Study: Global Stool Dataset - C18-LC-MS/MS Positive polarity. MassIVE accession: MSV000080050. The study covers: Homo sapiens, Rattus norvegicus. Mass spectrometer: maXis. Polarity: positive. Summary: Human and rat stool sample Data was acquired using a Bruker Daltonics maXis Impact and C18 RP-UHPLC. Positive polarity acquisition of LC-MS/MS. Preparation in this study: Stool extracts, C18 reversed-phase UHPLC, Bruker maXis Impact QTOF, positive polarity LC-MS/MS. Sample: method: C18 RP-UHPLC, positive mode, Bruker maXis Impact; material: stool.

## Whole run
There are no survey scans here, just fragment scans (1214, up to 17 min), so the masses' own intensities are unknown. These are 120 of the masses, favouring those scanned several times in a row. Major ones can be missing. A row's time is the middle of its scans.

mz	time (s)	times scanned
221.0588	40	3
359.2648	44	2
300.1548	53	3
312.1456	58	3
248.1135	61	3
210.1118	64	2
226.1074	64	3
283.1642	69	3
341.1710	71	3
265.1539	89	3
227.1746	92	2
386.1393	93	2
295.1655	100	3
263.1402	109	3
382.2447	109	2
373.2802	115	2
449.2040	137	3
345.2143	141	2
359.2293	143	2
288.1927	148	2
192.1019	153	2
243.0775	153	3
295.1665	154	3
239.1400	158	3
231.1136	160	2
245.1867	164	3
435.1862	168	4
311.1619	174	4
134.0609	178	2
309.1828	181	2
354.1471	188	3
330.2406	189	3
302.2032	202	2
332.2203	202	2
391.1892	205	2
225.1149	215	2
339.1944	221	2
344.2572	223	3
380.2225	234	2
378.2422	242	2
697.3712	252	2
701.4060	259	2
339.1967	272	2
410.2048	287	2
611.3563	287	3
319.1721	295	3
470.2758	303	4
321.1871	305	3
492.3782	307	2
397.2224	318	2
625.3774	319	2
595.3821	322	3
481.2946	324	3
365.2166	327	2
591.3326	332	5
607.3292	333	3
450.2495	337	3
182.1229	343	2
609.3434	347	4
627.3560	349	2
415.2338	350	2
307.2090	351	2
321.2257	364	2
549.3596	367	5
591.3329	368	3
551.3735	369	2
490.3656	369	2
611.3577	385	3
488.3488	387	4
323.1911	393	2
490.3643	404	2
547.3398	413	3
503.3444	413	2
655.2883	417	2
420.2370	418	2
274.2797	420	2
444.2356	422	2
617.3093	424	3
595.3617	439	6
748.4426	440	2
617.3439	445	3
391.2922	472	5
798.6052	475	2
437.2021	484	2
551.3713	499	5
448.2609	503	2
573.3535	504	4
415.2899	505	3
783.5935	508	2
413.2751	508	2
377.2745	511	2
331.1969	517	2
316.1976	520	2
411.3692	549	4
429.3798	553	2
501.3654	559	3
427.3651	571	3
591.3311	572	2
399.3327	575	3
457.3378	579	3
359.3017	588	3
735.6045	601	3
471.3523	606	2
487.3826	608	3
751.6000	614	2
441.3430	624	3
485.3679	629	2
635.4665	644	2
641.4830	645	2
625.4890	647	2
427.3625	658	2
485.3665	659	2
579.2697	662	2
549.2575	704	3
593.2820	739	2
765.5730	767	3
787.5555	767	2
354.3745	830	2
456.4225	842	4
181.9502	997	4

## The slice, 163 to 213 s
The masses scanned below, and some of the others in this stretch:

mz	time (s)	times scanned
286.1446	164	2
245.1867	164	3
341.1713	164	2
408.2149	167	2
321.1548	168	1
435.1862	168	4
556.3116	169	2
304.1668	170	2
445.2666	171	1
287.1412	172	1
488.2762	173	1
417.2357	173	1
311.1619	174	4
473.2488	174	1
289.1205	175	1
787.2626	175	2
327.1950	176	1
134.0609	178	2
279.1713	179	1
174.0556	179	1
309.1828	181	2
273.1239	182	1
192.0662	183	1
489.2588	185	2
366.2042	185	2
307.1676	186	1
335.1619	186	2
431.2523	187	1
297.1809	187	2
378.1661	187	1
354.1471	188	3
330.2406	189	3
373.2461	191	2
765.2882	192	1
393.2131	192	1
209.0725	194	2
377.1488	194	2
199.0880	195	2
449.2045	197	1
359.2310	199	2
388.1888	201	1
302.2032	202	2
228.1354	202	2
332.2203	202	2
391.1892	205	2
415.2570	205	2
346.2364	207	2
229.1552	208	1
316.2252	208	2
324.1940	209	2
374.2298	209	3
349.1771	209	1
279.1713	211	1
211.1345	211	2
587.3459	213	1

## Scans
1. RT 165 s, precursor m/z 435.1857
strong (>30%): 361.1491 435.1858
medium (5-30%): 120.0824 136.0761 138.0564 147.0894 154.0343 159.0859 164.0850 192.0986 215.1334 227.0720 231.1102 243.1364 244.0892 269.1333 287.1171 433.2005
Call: No confident match or formula.

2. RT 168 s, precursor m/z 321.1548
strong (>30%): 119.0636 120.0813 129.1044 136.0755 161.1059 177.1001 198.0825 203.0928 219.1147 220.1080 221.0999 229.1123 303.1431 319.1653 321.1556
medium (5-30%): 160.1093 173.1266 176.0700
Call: Losses from the precursor: H2O to 303.1431. By mass alone: 120.0813 C8H10N+. Commonly read as 120.0813 (phenylalanine immonium), though other structures fit.

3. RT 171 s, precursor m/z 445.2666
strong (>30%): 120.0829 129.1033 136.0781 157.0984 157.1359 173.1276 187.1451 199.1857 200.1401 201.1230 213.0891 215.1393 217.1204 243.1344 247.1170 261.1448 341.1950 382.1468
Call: By mass alone: 129.1033 C6H13N2O+.

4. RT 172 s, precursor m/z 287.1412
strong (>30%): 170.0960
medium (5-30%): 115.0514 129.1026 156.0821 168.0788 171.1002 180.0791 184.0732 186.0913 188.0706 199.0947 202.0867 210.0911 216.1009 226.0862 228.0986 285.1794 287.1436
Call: Likely formula C16H18N2O3 ([M+H]+, ion C16H19N2O3+). A better scan would help confirm this. Confidence 0.77.
Assigned peaks:
129.1026 C6H13N2O+
170.0960 C12H12N+
180.0791 C13H10N+
186.0913 C12H12NO+
188.0706 C11H10NO2+ (C5H9NO lost)
202.0867 C12H12NO2+ (C4H7NO lost)
210.0911 C14H12NO+ (C2H7NO2 lost)
216.1009 C13H14NO2+ (C3H5NO lost)
226.0862 C14H12NO2+ (C2H7NO lost)

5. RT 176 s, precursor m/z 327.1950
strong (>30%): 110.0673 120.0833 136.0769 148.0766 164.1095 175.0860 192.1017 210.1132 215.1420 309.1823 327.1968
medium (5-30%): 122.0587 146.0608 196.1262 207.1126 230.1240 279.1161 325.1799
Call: Losses from the precursor: H2O to 309.1823.

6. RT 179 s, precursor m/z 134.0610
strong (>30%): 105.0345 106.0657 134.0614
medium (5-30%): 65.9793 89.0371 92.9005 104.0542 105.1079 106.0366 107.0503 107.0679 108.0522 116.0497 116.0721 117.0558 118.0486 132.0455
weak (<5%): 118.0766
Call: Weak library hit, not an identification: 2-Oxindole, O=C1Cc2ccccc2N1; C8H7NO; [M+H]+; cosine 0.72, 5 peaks. Candidate ion formulas, none certain: C8H8NO+, score 0.91. Assuming C8H8NO+: assigned product ions: 116.0497 C8H6N+, 106.0657 C7H8N+, 105.0345 C7H5O+, 89.0371 C7H5+. Losses from the precursor: H2O to 116.0497, HCN to 107.0503, CO to 106.0657.

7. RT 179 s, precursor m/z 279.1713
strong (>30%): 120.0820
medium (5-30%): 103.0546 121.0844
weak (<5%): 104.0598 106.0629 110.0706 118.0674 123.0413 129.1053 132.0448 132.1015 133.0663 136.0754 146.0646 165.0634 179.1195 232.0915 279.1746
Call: Ion formula C15H23N2O3+; adduct and structure open. A better scan would help confirm this.

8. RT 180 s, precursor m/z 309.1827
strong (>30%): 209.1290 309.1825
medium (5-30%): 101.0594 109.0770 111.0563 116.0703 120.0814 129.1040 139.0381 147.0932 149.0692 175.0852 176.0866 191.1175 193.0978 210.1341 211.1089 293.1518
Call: Tentative composition C16H25N2O4+. Confidence 0.67.
Assigned peaks:
101.0594 C5H9O2+
109.0770 C6H9N2+
111.0563 C5H7N2O+
116.0703 C5H10NO2+
120.0814 C8H10N+
139.0381 C7H7O3+
149.0692 C8H9N2O+
175.0852 C10H11N2O+
191.1175 C11H15N2O+
193.0978 C10H13N2O2+
209.1290 C11H17N2O2+
211.1089 C10H15N2O3+ (C6H10O lost)
309.1825 C16H25N2O4+ (precursor)

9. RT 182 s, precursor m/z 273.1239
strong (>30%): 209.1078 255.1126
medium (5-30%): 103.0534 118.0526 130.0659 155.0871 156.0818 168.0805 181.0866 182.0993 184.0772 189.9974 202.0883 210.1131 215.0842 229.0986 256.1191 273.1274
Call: Tentative composition C15H17N2O3+. Confidence 0.65.
Assigned peaks:
103.0534 C8H7+
130.0659 C9H8N+
168.0805 C12H10N+
181.0866 C10H13O3+ (C5H4N2 lost)
209.1078 C14H13N2+ (CH2O2 + H2O lost)
255.1126 C15H15N2O2+ (H2O lost)

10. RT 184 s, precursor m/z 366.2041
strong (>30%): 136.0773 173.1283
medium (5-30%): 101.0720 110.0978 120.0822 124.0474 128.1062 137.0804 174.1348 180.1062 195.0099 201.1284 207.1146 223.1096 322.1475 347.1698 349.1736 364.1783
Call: Ion formula C18H28N3O5+; adduct and structure open. A better scan would help confirm this.

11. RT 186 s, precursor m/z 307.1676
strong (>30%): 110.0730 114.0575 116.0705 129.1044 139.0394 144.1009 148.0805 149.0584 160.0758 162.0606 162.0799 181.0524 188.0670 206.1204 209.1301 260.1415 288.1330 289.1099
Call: Tentative composition C16H23N2O4+. A better scan would help confirm this.

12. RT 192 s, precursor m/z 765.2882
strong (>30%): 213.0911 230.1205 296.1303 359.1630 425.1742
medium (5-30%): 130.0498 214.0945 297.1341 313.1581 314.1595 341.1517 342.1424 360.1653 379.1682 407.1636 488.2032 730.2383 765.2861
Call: Tentatively NCc1cc(COc2ccc(CCNC(=O)CCC(NC(=O)CCC(NC(=O)C(O)CC(C(=O)O)C(CCC(=O)O)C(=O)O)C(=O)O)C(=O)O)cc2)co1 or a related isomer (C34H44N4O16, [M+H]+). Confidence 0.51.
Assigned peaks:
130.0498 C5H8NO3+
213.0911 C14H13O2+
314.1595 C15H24NO6+
342.1424 C18H20N3O4+
730.2383 C34H40N3O15+ (H2O + NH3 lost)
765.2861 C34H45N4O16+ (precursor)
Possible structures for C34H44N4O16 [M+H]+ (probability):
12% NCc1cc(COc2ccc(CCNC(=O)CCC(NC(=O)CCC(NC(=O)C(O)CC(C(=O)O)C(CCC(=O)O)C(=O)O)C(=O)O)C(=O)O)cc2)co1
88% none of these

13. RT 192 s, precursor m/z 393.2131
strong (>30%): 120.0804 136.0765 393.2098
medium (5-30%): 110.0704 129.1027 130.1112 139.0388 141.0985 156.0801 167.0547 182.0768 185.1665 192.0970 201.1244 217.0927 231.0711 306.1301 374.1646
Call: Likely formula C19H28N4O5 ([M+H]+, ion C19H29N4O5+). Confidence 0.83. Likely class: Polypeptides. A better scan would help confirm this.
Assigned peaks:
110.0704 C5H8N3+
120.0804 C8H10N+
129.1027 C6H13N2O+
136.0765 C8H10NO+
139.0388 C7H7O3+
156.0801 C11H10N+
167.0547 C6H7N4O2+
182.0768 C4H12N3O5+
192.0970 C6H14N3O4+
201.1244 C9H17N2O3+
217.0927 C7H13N4O4+
231.0711 C7H11N4O5+
393.2098 C19H29N4O5+ (precursor)

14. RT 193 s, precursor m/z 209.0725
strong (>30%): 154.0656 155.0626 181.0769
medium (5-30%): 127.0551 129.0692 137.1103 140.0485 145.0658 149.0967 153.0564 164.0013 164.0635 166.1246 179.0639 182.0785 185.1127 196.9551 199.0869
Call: Likely formula C13H8N2O ([M+H]+, ion C13H9N2O+). A better scan would help confirm this. Confidence 0.84.
Assigned peaks:
127.0551 C10H7+ (C3H2N2O lost)
140.0485 C10H6N+ (C3H3NO lost)
154.0656 C11H8N+ (C2HNO lost)
181.0769 C12H9N2+ (CO lost)

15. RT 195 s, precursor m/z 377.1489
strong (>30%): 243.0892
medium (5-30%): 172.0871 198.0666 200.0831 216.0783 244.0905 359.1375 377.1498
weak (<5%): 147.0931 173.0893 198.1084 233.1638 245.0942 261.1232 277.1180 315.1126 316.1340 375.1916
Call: [M+H]+ of C17H20N4O6: Riboflavin, Cc1cc2nc3c(=O)[nH]c(=O)nc-3n(CC(O)C(O)C(O)CO)c2cc1C. Confidence 0.92. Likely class: Pteridines and derivatives.
Assigned peaks:
172.0871 C10H10N3+
198.0666 C11H8N3O+
Possible structures for C17H20N4O6 [M+H]+ (probability):
92% Riboflavin, Cc1cc2nc3c(=O)[nH]c(=O)nc-3n(CC(O)C(O)C(O)CO)c2cc1C
8% none of these

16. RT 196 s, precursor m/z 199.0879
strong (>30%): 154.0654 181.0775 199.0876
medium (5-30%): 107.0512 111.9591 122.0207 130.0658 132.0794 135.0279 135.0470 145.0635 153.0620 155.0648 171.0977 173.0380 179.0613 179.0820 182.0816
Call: Ion formula C12H11N2O+; adduct and structure open. A better scan would help confirm this.

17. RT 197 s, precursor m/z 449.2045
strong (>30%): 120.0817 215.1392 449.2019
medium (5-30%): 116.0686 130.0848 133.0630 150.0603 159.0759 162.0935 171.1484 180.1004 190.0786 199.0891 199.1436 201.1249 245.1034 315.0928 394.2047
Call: By mass alone: 120.0817 C8H10N+. Commonly read as 120.0817 (phenylalanine immonium), though other structures fit.

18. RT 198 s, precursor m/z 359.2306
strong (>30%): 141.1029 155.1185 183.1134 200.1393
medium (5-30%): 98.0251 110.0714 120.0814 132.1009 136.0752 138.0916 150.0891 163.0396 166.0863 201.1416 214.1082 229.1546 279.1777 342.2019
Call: Likely formula C16H30N4O5 ([M+H]+, ion C16H31N4O5+). A better scan would help confirm this. Confidence 0.79.
Assigned peaks:
110.0714 C5H8N3+
120.0814 C8H10N+
132.1009 C6H14NO2+
136.0752 C8H10NO+
138.0916 C8H12NO+
141.1029 C7H13N2O+
155.1185 C8H15N2O+
163.0396 C9H7O3+
166.0863 C9H12NO2+
183.1134 C9H15N2O2+
200.1393 C9H18N3O2+
214.1082 C10H16NO4+
229.1546 C11H21N2O3+
342.2019 C16H28N3O5+ (NH3 lost)

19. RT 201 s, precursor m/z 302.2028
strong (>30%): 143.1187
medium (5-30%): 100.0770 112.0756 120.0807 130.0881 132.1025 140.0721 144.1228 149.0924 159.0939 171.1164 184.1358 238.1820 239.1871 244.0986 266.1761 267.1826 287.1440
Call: By mass alone: 143.1187 C7H15N2O+.

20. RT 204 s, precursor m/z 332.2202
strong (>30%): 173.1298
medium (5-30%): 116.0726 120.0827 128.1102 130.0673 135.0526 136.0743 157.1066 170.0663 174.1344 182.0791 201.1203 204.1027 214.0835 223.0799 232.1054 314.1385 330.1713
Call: Tentative composition C15H30N3O5+. A better scan would help confirm this.

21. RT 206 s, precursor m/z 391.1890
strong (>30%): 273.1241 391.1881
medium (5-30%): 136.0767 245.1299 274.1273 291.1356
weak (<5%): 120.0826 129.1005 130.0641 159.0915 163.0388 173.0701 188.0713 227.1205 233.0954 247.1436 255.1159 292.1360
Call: Candidate ion formulas, none certain: C17H31N2O6S+, score 0.18. Losses from the precursor: C6H10O4 to 245.1299.

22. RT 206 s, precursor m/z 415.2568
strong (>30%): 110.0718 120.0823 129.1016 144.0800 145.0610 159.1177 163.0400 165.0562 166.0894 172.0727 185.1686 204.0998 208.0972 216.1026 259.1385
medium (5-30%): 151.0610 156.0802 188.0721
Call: By mass alone: 159.1177 C12H15+, 156.0802 C11H10N+.

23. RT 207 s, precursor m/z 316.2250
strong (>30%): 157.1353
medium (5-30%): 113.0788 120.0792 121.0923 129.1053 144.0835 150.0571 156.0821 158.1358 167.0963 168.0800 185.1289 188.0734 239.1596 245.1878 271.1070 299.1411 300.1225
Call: Tentative composition C15H30N3O4+. A better scan would help confirm this. Some main peaks are unassigned, so the spectrum may be mixed.

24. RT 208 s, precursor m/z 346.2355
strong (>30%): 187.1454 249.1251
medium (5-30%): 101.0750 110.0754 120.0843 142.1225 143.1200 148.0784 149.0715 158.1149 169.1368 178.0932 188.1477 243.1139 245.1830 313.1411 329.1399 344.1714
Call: Tentative composition C21H32NO3+. A better scan would help confirm this. Some main peaks are unassigned, so the spectrum may be mixed.

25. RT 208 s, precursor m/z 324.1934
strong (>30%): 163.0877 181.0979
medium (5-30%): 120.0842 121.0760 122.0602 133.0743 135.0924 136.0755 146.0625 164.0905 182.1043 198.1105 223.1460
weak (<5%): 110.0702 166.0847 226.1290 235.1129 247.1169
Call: Tentative composition C21H26NO2+. A better scan would help confirm this. Some main peaks are unassigned, so the spectrum may be mixed.

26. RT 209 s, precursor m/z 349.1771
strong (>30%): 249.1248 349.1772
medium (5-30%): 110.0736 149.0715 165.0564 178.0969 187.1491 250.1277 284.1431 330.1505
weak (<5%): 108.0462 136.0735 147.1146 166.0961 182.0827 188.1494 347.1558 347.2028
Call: Likely formula C18H24N2O5 ([M+H]+, ion C18H25N2O5+). A better scan would help confirm this. Confidence 0.72.
Assigned peaks:
149.0715 C8H9N2O+
187.1491 C14H19+
249.1248 C13H17N2O3+
349.1772 C18H25N2O5+ (precursor)

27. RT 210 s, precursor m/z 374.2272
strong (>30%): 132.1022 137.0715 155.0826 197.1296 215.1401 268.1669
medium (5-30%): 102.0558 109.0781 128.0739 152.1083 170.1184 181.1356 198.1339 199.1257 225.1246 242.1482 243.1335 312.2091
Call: Likely formula C17H31N3O6 ([M+H]+, ion C17H32N3O6+). Confidence 0.86.
Assigned peaks:
102.0558 C4H8NO2+
132.1022 C6H14NO2+
137.0715 C7H9N2O+
170.1184 C9H16NO2+
197.1296 C10H17N2O2+
215.1401 C10H19N2O3+
242.1482 C11H20N3O3+
243.1335 C11H19N2O4+

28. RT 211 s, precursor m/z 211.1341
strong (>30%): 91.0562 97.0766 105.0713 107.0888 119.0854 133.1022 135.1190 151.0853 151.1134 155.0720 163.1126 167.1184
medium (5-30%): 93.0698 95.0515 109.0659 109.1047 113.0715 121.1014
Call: Tentative composition C12H19O3+. Some main peaks are unassigned, so the spectrum may be mixed.

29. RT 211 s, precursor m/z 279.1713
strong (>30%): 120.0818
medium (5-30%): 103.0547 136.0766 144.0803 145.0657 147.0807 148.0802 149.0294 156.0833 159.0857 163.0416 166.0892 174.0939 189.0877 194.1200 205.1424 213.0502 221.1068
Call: Ion formula C15H23N2O3+; adduct and structure open. A better scan would help confirm this. Some main peaks are unassigned, so the spectrum may be mixed.

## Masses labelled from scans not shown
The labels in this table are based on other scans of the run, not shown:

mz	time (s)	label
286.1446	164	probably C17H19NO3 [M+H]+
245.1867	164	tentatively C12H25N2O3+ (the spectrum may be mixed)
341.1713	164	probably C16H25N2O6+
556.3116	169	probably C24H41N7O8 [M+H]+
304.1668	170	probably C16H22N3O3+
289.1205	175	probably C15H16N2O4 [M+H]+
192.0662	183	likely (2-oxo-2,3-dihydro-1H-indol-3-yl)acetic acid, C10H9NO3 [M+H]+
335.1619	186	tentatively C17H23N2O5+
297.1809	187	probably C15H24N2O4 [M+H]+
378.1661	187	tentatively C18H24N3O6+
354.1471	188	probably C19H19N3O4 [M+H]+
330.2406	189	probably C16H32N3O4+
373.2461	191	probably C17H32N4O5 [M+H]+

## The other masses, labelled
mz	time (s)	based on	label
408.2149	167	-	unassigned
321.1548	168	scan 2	unassigned
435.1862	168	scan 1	unassigned
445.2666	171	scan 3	unassigned
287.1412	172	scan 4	probably C16H18N2O3 [M+H]+
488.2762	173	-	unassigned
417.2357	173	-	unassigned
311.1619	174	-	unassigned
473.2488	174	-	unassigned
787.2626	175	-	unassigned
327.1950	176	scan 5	unassigned
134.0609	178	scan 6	unassigned
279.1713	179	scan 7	probably C15H23N2O3+
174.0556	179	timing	probably [M+H-H2O]+ of the molecule that gives 192.0662 (likely (2-oxo-2,3-dihydro-1H-indol-3-yl)acetic acid)
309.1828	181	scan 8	tentatively C16H25N2O4+
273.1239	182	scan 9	tentatively C15H17N2O3+
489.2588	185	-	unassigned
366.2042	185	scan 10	probably C18H28N3O5+
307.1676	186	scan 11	tentatively C16H23N2O4+
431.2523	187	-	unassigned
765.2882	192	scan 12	tentatively NCc1cc(COc2ccc(CCNC(=O)CCC(NC(=O)CCC(NC(=O)C(O)CC(C(=O)O)C(CCC(=O)O)C(=O)O)C(=O)O)C(=O)O)cc2)co1 or an isomer, C34H44N4O16 [M+H]+
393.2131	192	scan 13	probably C19H28N4O5 [M+H]+
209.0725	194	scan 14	probably C13H8N2O [M+H]+
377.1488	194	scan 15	Riboflavin, C17H20N4O6 [M+H]+
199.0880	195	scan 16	probably C12H11N2O+
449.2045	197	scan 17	unassigned
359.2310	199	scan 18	probably C16H30N4O5 [M+H]+
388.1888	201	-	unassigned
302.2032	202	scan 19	unassigned
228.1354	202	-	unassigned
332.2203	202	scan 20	tentatively C15H30N3O5+
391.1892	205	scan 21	unassigned
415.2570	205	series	probably an ethoxylated polymer, one of a series 44.026 Da apart in neutral mass
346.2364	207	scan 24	tentatively C21H32NO3+ (the spectrum may be mixed)
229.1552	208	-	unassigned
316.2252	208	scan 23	tentatively C15H30N3O4+ (the spectrum may be mixed)
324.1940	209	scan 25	tentatively C21H26NO2+ (the spectrum may be mixed)
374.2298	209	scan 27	probably C17H31N3O6 [M+H]+
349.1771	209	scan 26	probably C18H24N2O5 [M+H]+
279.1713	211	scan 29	probably C15H23N2O3+ (the spectrum may be mixed)
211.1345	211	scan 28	tentatively C12H19O3+ (the spectrum may be mixed)
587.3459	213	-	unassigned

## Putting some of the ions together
- At 183 s, 2 masses probably come from one molecule, likely (2-oxo-2,3-dihydro-1H-indol-3-yl)acetic acid (C10H9NO3): 192.0662 [M+H]+ and 174.0556 [M+H-H2O]+.